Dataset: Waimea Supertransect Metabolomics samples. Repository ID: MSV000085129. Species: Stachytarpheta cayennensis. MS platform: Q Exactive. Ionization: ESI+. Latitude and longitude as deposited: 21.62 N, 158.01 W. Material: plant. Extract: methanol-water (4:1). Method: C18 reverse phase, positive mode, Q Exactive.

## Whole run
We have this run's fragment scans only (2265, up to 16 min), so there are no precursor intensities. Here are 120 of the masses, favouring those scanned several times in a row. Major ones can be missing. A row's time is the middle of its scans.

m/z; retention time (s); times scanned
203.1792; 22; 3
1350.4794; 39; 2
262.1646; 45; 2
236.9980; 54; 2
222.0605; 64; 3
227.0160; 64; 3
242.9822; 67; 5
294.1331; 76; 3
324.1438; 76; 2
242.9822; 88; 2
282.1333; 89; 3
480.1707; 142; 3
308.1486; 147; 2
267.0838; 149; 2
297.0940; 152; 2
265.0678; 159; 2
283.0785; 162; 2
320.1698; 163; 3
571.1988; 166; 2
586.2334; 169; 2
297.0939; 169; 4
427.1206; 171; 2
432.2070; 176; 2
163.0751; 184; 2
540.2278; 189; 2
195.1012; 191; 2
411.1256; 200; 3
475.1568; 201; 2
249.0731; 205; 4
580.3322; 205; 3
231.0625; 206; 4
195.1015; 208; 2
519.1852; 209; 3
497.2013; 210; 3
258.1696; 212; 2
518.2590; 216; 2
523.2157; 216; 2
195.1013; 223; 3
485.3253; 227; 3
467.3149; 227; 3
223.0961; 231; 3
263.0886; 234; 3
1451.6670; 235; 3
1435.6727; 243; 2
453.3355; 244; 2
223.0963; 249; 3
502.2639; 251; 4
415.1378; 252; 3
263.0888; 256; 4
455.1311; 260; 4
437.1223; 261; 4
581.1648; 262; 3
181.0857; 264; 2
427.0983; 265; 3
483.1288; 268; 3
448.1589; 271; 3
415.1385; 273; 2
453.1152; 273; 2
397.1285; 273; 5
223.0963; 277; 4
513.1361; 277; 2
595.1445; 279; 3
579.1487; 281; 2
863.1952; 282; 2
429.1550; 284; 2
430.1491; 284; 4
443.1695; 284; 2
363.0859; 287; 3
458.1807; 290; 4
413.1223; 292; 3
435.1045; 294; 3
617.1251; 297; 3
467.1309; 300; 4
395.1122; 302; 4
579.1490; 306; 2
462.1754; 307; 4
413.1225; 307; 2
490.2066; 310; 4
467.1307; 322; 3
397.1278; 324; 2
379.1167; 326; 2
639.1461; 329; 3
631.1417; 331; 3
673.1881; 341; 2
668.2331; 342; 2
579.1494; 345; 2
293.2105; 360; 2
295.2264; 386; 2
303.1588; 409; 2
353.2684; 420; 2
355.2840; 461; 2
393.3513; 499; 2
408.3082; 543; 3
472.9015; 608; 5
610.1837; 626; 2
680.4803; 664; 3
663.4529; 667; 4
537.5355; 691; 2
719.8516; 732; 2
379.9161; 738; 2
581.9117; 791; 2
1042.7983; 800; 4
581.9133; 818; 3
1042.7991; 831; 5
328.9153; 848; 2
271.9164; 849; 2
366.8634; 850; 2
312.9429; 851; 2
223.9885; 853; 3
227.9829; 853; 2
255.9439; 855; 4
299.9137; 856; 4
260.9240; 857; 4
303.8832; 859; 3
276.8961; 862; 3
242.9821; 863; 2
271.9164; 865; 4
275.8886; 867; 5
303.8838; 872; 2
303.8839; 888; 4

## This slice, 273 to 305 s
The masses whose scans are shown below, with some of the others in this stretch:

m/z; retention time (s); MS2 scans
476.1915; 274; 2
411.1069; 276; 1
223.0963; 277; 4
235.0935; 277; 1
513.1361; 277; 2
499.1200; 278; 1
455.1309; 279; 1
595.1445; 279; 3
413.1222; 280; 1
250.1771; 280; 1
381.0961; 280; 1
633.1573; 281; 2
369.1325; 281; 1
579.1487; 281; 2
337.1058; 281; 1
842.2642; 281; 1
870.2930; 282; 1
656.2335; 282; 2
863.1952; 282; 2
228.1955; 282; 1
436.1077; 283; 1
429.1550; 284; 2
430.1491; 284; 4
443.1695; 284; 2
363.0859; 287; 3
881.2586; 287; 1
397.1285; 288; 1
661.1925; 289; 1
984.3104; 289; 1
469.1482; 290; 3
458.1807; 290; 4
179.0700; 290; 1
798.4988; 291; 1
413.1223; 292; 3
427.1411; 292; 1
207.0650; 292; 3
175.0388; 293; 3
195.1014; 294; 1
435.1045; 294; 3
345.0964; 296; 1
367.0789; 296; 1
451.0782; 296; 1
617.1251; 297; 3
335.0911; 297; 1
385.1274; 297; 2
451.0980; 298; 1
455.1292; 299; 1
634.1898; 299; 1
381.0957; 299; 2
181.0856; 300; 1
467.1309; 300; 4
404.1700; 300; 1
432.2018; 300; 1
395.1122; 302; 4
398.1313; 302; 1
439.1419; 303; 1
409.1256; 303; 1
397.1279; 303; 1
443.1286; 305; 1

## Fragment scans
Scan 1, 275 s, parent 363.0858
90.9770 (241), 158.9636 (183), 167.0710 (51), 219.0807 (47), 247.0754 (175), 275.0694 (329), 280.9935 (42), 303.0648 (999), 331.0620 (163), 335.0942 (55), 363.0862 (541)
Tentative composition C21H15O6+.
Peak assignments:
- 219.0807 C16H11O+
- 247.0754 C17H11O2+
- 303.0648 C19H11O4+
- 363.0862 precursor

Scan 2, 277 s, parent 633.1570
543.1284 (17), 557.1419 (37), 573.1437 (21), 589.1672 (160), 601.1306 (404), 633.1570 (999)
Tentative composition C31H30NaO13+.
Peak assignments:
- 557.1419 C29H26NaO10+
- 589.1672 C30H30NaO11+
- 601.1306 C30H26NaO12+
- 633.1570 precursor

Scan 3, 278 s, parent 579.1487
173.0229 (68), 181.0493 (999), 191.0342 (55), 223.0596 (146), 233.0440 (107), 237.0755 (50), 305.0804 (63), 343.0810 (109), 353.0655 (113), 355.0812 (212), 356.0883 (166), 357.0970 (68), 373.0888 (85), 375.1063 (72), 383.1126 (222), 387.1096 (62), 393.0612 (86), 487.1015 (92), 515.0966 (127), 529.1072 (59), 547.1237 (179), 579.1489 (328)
Likely formula C30H26O12 ([M+H]+, ion C30H27O12+).
Peak assignments:
- 181.0493 C9H9O4+
- 191.0342 C10H7O4+
- 223.0596 C11H11O5+
- 233.0440 C12H9O5+
- 237.0755 C12H13O5+
- 305.0804 C19H13O4+
- 343.0810 C18H15O7+
- 353.0655 C19H13O7+
- 355.0812 C19H15O7+
- 356.0883 C19H16O7+•
- 357.0970 C19H17O7+
- 383.1126 C21H19O7+
- 393.0612 C21H13O8+
- 487.1015 C27H19O9+
- 515.0966 C28H19O10+
- 547.1237 C29H23O11+
- 579.1489 precursor

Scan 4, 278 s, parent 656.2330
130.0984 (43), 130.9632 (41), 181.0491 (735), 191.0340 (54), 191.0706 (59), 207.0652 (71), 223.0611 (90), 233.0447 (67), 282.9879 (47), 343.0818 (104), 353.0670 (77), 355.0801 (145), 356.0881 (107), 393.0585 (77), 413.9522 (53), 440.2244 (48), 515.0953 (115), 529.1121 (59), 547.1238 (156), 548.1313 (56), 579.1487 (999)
Likely formula C33H34O13 ([M+NH4]+, ion C33H38NO13+). This scan alone may not settle the call.
Peak assignments:
- 181.0491 C9H9O4+
- 191.0340 C10H7O4+
- 191.0706 C11H11O3+
- 207.0652 C11H11O4+
- 223.0611 C11H11O5+
- 233.0447 C12H9O5+
- 343.0818 C18H15O7+
- 353.0670 C19H13O7+
- 579.1487 C30H27O12+

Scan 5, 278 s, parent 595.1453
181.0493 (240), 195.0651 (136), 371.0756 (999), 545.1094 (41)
Tentative composition C30H27O13+.
Possible structures for C30H26O13 [M+H]+ (probability):
- COC(=O)c1c(C)c(Cc2c(O)c(C(=O)OC)c(C)c3c2OC(=O)c2c(C)cc(OC)c(C=O)c2O3)c(O)c(C=O)c1O (in silico), p=0.13
- none of these, p=0.87
Peak assignments:
- 181.0493 C9H9O4+
- 195.0651 C10H11O4+
- 371.0756 C19H15O8+
- 545.1094 C29H21O11+

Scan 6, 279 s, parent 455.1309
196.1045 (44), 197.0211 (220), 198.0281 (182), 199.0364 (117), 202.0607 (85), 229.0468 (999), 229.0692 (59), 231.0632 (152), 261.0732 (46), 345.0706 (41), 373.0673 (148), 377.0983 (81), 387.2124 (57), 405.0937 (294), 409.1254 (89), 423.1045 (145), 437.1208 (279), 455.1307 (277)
Tentative composition C22H24NaO9+.
Peak assignments:
- 197.0211 C10H6NaO3+
- 198.0281 C10H7NaO3+•
- 199.0364 C10H8NaO3+
- 229.0468 C11H10NaO4+
- 229.0692 C8H14NaO6+
- 231.0632 C11H12NaO4+
- 261.0732 C12H14NaO5+
- 409.1254 C21H22NaO7+
- 423.1045 C21H20NaO8+
- 437.1208 C22H22NaO8+
- 455.1307 precursor

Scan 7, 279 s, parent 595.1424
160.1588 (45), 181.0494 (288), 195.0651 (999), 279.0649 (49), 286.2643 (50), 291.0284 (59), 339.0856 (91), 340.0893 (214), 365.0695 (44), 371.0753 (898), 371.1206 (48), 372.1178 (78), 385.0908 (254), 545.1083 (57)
Tentative composition C30H27O13+.

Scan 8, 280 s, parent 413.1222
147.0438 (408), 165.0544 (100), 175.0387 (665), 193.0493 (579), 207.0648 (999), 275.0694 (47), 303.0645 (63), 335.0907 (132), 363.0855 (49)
Tentative composition C22H21O8+.
Peak assignments:
- 147.0438 C9H7O2+
- 165.0544 C9H9O3+
- 175.0387 C10H7O3+
- 193.0493 C10H9O4+
- 207.0648 C11H11O4+
- 335.0907 C20H15O5+

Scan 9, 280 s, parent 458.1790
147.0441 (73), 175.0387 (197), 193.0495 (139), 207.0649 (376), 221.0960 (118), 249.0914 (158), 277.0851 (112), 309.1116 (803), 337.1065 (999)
Tentative formulas, best first: C18H37NO6PS2+ 0.11. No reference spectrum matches.

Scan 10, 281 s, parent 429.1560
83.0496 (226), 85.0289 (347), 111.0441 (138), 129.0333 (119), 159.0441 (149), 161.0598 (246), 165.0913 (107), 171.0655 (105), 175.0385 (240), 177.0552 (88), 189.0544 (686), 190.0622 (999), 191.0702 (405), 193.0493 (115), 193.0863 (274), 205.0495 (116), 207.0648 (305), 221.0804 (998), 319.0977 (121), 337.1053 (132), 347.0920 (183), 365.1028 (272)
Likely calcium adduct ion: CaC16H34O8Cl+.

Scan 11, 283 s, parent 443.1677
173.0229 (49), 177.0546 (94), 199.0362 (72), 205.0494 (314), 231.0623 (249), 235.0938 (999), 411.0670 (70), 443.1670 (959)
Tentative composition C22H28NaO8+. This ion alone may not settle the call.
Peak assignments:
- 177.0546 C10H9O3+
- 199.0362 C10H8NaO3+
- 205.0494 C11H9O4+
- 231.0623 C11H12NaO4+
- 235.0938 C11H16NaO4+
- 443.1670 precursor

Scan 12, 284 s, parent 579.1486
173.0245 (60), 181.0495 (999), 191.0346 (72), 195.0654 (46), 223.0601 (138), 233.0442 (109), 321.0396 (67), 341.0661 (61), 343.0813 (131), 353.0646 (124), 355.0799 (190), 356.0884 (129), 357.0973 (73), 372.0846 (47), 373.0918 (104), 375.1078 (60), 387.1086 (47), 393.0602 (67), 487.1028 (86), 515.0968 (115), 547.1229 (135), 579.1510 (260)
Likely formula C30H26O12 ([M+H]+, ion C30H27O12+).
Peak assignments:
- 181.0495 C9H9O4+
- 191.0346 C10H7O4+
- 195.0654 C10H11O4+
- 223.0601 C11H11O5+
- 233.0442 C12H9O5+
- 341.0661 C18H13O7+
- 343.0813 C18H15O7+
- 356.0884 C19H16O7+•
- 357.0973 C19H17O7+
- 373.0918 C19H17O8+
- 375.1078 C19H19O8+
- 387.1086 C20H19O8+
- 393.0602 C21H13O8+
- 487.1028 C27H19O9+
- 515.0968 C28H19O10+
- 547.1229 C29H23O11+
- 579.1510 precursor

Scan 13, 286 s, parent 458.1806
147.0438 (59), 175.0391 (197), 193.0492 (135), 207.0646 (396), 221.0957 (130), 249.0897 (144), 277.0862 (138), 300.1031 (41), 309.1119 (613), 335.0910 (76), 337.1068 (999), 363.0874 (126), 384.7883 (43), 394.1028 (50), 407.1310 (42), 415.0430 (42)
Likely formula C24H24O8 ([M+NH4]+, ion C24H28NO8+). This scan alone may not settle the call.
Peak assignments:
- 147.0438 C9H7O2+
- 175.0391 C10H7O3+
- 193.0492 C10H9O4+
- 207.0646 C11H11O4+
- 221.0957 C16H13O+
- 277.0862 C18H13O3+
- 309.1119 C19H17O4+
- 337.1068 C20H17O5+
- 363.0874 C21H15O6+

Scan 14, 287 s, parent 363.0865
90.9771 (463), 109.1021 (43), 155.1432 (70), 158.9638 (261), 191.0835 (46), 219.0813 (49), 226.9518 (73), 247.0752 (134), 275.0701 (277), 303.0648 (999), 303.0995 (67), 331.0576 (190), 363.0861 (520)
Tentative composition C21H15O6+. Possibly formed in the source.
Peak assignments:
- 219.0813 C16H11O+
- 247.0752 C17H11O2+
- 275.0701 C18H11O3+
- 303.0648 C19H11O4+
- 363.0861 precursor

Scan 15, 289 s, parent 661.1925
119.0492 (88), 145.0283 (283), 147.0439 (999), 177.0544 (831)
Composition C35H33O13+; not identified further.
Peak assignments:
- 119.0492 C8H7O+
- 145.0283 C9H5O2+
- 147.0439 C9H7O2+
- 177.0544 C10H9O3+

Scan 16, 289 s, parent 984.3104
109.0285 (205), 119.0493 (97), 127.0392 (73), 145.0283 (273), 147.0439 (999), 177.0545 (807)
Likely formula C47H50O22 ([M+NH4]+, ion C47H54NO22+). Likely class: Carboxylic acids and derivatives.
Peak assignments:
- 109.0285 C6H5O2+
- 119.0493 C8H7O+
- 127.0392 C6H7O3+
- 145.0283 C9H5O2+
- 147.0439 C9H7O2+
- 177.0545 C10H9O3+

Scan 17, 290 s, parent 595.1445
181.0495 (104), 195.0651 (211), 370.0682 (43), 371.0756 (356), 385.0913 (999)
Tentative composition C30H27O13+.
Peak assignments:
- 181.0495 C9H9O4+
- 195.0651 C10H11O4+
- 371.0756 C19H15O8+
- 385.0913 C20H17O8+

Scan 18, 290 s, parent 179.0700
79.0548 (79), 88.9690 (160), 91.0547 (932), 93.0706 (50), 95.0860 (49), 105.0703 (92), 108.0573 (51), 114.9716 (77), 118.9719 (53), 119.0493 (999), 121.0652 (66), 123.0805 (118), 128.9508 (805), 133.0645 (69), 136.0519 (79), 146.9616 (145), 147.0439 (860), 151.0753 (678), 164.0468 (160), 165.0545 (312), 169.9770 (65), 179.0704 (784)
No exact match. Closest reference: IsoFerulic acid, COc1ccc(C=CC(=O)O)cc1O ([M+H-H2O]+ 177.0546), shifted by +2.0157 (+H2). That gives C10H11O3+. The link is tentative.
Peak assignments:
- 79.0548 C6H7+
- 91.0547 C7H7+
- 93.0706 C7H9+
- 95.0860 C7H11+
- 105.0703 C8H9+
- 119.0493 C8H7O+
- 121.0652 C8H9O+
- 123.0805 C8H11O+
- 133.0645 C9H9O+
- 147.0439 C9H7O2+
- 151.0753 C9H11O2+
- 164.0468 C9H8O3+•
- 165.0545 C9H9O3+
- 179.0704 precursor

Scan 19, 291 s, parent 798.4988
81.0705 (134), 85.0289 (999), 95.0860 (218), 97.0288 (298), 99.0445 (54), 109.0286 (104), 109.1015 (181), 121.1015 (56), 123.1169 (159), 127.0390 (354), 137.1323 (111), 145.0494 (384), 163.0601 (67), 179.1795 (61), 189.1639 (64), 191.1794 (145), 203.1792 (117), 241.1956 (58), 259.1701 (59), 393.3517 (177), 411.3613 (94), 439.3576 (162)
Likely formula C42H68O13 ([M+NH4]+, ion C42H72NO13+). Likely class: Prenol lipids.
Possible structures for C42H68O13 [M+NH4]+ (probability):
- CC1(C)CCC2(C(=O)O)CCC3(C)C(=CCC4C5(C)CCC(OC6OC(CO)C(OC7OC(CO)C(O)C(O)C7O)C(O)C6O)C(C)(C)C5CCC43C)C2C1, p=0.05
- Acutoside a, CC1(C)CCC2(C(=O)O)CCC3(C)C(=CCC4C5(C)CCC(OC6OC(CO)C(O)C(O)C6OC6OC(CO)C(O)C(O)C6O)C(C)(C)C5CCC43C)C2C1, p=0.05
- CC1(C)CCC2(C(=O)OC3OC(COC4OC(CO)C(O)C(O)C4O)C(O)C(O)C3O)CCC3(C)C(=CCC4C5(C)CCC(O)C(C)(C)C5CCC43C)C2C1, p=0.05
- CC1(C)CCC2(C(=O)O)CCC3(C)C(=CCC4C5(C)CCC(OC6OC(COC7OC(CO)C(O)C(O)C7O)C(O)C(O)C6O)C(C)(C)C5CCC43C)C2C1, p=0.03
- none of these, p=0.82
Peak assignments:
- 81.0705 C6H9+
- 85.0289 C4H5O2+
- 95.0860 C7H11+
- 97.0288 C5H5O2+
- 99.0445 C5H7O2+
- 109.0286 C6H5O2+
- 109.1015 C8H13+
- 121.1015 C9H13+
- 123.1169 C9H15+
- 127.0390 C6H7O3+
- 137.1323 C10H17+
- 145.0494 C6H9O4+
- 163.0601 C6H11O5+
- 179.1795 C13H23+
- 189.1639 C14H21+
- 191.1794 C14H23+
- 203.1792 C15H23+
- 241.1956 C18H25+
- 259.1701 C17H23O2+
- 393.3517 C29H45+
- 411.3613 C29H47O+
- 439.3576 C30H47O2+

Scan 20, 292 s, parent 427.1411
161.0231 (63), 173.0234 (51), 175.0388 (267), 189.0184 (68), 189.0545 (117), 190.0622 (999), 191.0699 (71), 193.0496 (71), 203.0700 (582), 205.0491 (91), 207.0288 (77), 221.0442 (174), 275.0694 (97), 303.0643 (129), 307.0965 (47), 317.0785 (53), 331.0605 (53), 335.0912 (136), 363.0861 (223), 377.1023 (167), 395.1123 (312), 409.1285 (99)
Reads as metal adduct ion.

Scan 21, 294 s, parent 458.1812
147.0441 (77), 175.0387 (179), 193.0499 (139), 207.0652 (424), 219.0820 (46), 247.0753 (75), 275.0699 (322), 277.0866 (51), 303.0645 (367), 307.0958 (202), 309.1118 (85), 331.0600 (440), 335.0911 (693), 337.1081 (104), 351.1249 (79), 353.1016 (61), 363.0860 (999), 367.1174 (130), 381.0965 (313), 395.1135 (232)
Likely formula C24H24O8 ([M+NH4]+, ion C24H28NO8+).
Peak assignments:
- 147.0441 C9H7O2+
- 175.0387 C10H7O3+
- 193.0499 C10H9O4+
- 207.0652 C11H11O4+
- 247.0753 C17H11O2+
- 277.0866 C18H13O3+
- 307.0958 C19H15O4+
- 309.1118 C19H17O4+
- 337.1081 C20H17O5+
- 353.1016 C20H17O6+
- 363.0860 C21H15O6+
- 367.1174 C21H19O6+
- 381.0965 C21H17O7+
- 395.1135 C22H19O7+

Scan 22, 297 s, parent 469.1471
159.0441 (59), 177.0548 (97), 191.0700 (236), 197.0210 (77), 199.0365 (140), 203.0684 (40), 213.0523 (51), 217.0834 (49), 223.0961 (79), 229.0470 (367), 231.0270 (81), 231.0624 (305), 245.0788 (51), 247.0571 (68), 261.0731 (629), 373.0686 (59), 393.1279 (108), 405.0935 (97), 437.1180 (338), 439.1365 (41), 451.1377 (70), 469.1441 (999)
Reads as metal adduct ion.

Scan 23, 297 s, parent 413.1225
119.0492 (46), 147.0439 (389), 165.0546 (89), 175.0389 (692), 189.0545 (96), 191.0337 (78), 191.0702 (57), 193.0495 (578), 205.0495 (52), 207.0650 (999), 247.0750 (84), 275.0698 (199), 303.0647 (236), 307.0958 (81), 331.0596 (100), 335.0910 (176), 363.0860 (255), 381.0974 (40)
Tentative composition C22H21O8+.
Peak assignments:
- 119.0492 C8H7O+
- 147.0439 C9H7O2+
- 165.0546 C9H9O3+
- 175.0389 C10H7O3+
- 189.0545 C11H9O3+
- 191.0337 C10H7O4+
- 191.0702 C11H11O3+
- 193.0495 C10H9O4+
- 205.0495 C11H9O4+
- 207.0650 C11H11O4+
- 247.0750 C17H11O2+
- 275.0698 C18H11O3+
- 303.0647 C19H11O4+
- 307.0958 C19H15O4+
- 331.0596 C20H11O5+
- 335.0910 C20H15O5+
- 363.0860 C21H15O6+
- 381.0974 C21H17O7+

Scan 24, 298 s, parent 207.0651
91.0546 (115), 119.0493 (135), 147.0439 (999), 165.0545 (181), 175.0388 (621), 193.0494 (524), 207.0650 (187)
Composition C11H11O4+; not identified further.
Peak assignments:
- 91.0546 C7H7+
- 119.0493 C8H7O+
- 147.0439 C9H7O2+
- 165.0545 C9H9O3+
- 175.0388 C10H7O3+
- 193.0494 C10H9O4+
- 207.0650 precursor

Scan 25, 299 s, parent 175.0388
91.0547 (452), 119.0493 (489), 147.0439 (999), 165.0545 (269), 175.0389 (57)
Composition C10H7O3+; not identified further.
Peak assignments:
- 91.0547 C7H7+
- 119.0493 C8H7O+
- 147.0439 C9H7O2+
- 175.0389 precursor

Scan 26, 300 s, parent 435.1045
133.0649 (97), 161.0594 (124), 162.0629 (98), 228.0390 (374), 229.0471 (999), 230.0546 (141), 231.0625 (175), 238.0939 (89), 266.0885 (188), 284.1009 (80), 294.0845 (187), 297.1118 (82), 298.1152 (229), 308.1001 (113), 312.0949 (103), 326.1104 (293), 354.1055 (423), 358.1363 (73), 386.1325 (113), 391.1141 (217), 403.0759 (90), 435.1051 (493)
Composition C22H20NaO8+; not identified further. Possibly formed in the source.

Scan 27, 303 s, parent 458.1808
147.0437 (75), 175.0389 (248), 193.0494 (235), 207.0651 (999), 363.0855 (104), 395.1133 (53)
Likely formula C24H24O8 ([M+NH4]+, ion C24H28NO8+). This scan alone may not settle the call.
Peak assignments:
- 147.0437 C9H7O2+
- 175.0389 C10H7O3+
- 193.0494 C10H9O4+
- 207.0651 C11H11O4+
- 363.0855 C21H15O6+
- 395.1133 C22H19O7+

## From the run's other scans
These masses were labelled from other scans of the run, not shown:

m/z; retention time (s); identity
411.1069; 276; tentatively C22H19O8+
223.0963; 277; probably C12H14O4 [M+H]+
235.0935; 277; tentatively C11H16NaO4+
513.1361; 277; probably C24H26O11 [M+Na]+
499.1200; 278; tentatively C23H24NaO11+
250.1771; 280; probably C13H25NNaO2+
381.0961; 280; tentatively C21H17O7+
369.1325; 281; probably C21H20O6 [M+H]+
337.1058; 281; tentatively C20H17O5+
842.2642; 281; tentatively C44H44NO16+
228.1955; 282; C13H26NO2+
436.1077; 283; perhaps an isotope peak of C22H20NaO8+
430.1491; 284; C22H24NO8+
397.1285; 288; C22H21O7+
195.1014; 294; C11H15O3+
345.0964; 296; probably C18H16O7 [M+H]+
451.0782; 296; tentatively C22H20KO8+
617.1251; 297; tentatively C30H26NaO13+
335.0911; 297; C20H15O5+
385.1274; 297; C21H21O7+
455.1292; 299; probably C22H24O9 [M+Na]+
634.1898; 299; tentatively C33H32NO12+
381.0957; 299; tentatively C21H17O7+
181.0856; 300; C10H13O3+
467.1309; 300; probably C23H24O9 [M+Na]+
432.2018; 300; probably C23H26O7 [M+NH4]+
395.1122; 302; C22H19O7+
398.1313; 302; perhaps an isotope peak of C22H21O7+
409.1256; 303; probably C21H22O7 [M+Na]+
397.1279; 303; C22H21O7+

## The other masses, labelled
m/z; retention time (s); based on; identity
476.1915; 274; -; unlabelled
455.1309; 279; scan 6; tentatively C22H24NaO9+
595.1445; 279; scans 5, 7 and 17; tentatively C30H27O13+
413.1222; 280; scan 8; tentatively C22H21O8+
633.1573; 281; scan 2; tentatively C31H30NaO13+
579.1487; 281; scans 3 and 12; probably C30H26O12 [M+H]+
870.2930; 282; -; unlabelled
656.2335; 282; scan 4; probably C33H34O13 [M+NH4]+
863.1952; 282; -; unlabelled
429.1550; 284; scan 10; probably a calcium adduct ion
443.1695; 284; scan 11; tentatively C22H28NaO8+
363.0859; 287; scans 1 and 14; tentatively C21H15O6+
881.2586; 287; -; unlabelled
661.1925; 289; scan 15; C35H33O13+
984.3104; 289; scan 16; probably C47H50O22 [M+NH4]+
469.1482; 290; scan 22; probably a metal adduct ion
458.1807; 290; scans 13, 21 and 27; probably C24H24O8 [M+NH4]+
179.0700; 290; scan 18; C10H11O3+
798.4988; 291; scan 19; probably C42H68O13 [M+NH4]+
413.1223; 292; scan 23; tentatively C22H21O8+
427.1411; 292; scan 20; probably a metal adduct ion
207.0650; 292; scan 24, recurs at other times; C11H11O4+ (perhaps background, or a peak's tail)
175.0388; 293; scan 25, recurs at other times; C10H7O3+ (perhaps background, or a peak's tail)
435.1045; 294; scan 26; probably C22H20NaO8+
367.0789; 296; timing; probably [M+Na]+ of the molecule that gives 345.0964 (C18H16O7)
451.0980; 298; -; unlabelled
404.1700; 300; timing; probably [M+NH4]+ of the molecule that gives 409.1256 (C21H22O7)
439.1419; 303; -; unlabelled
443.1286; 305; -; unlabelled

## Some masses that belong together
- At 296 s, 2 masses probably come from one molecule, C18H16O7: 345.0964 [M+H]+ and 367.0789 [M+Na]+.
- At 303 s, 2 masses probably come from one molecule, C21H22O7: 409.1256 [M+Na]+ and 404.1700 [M+NH4]+.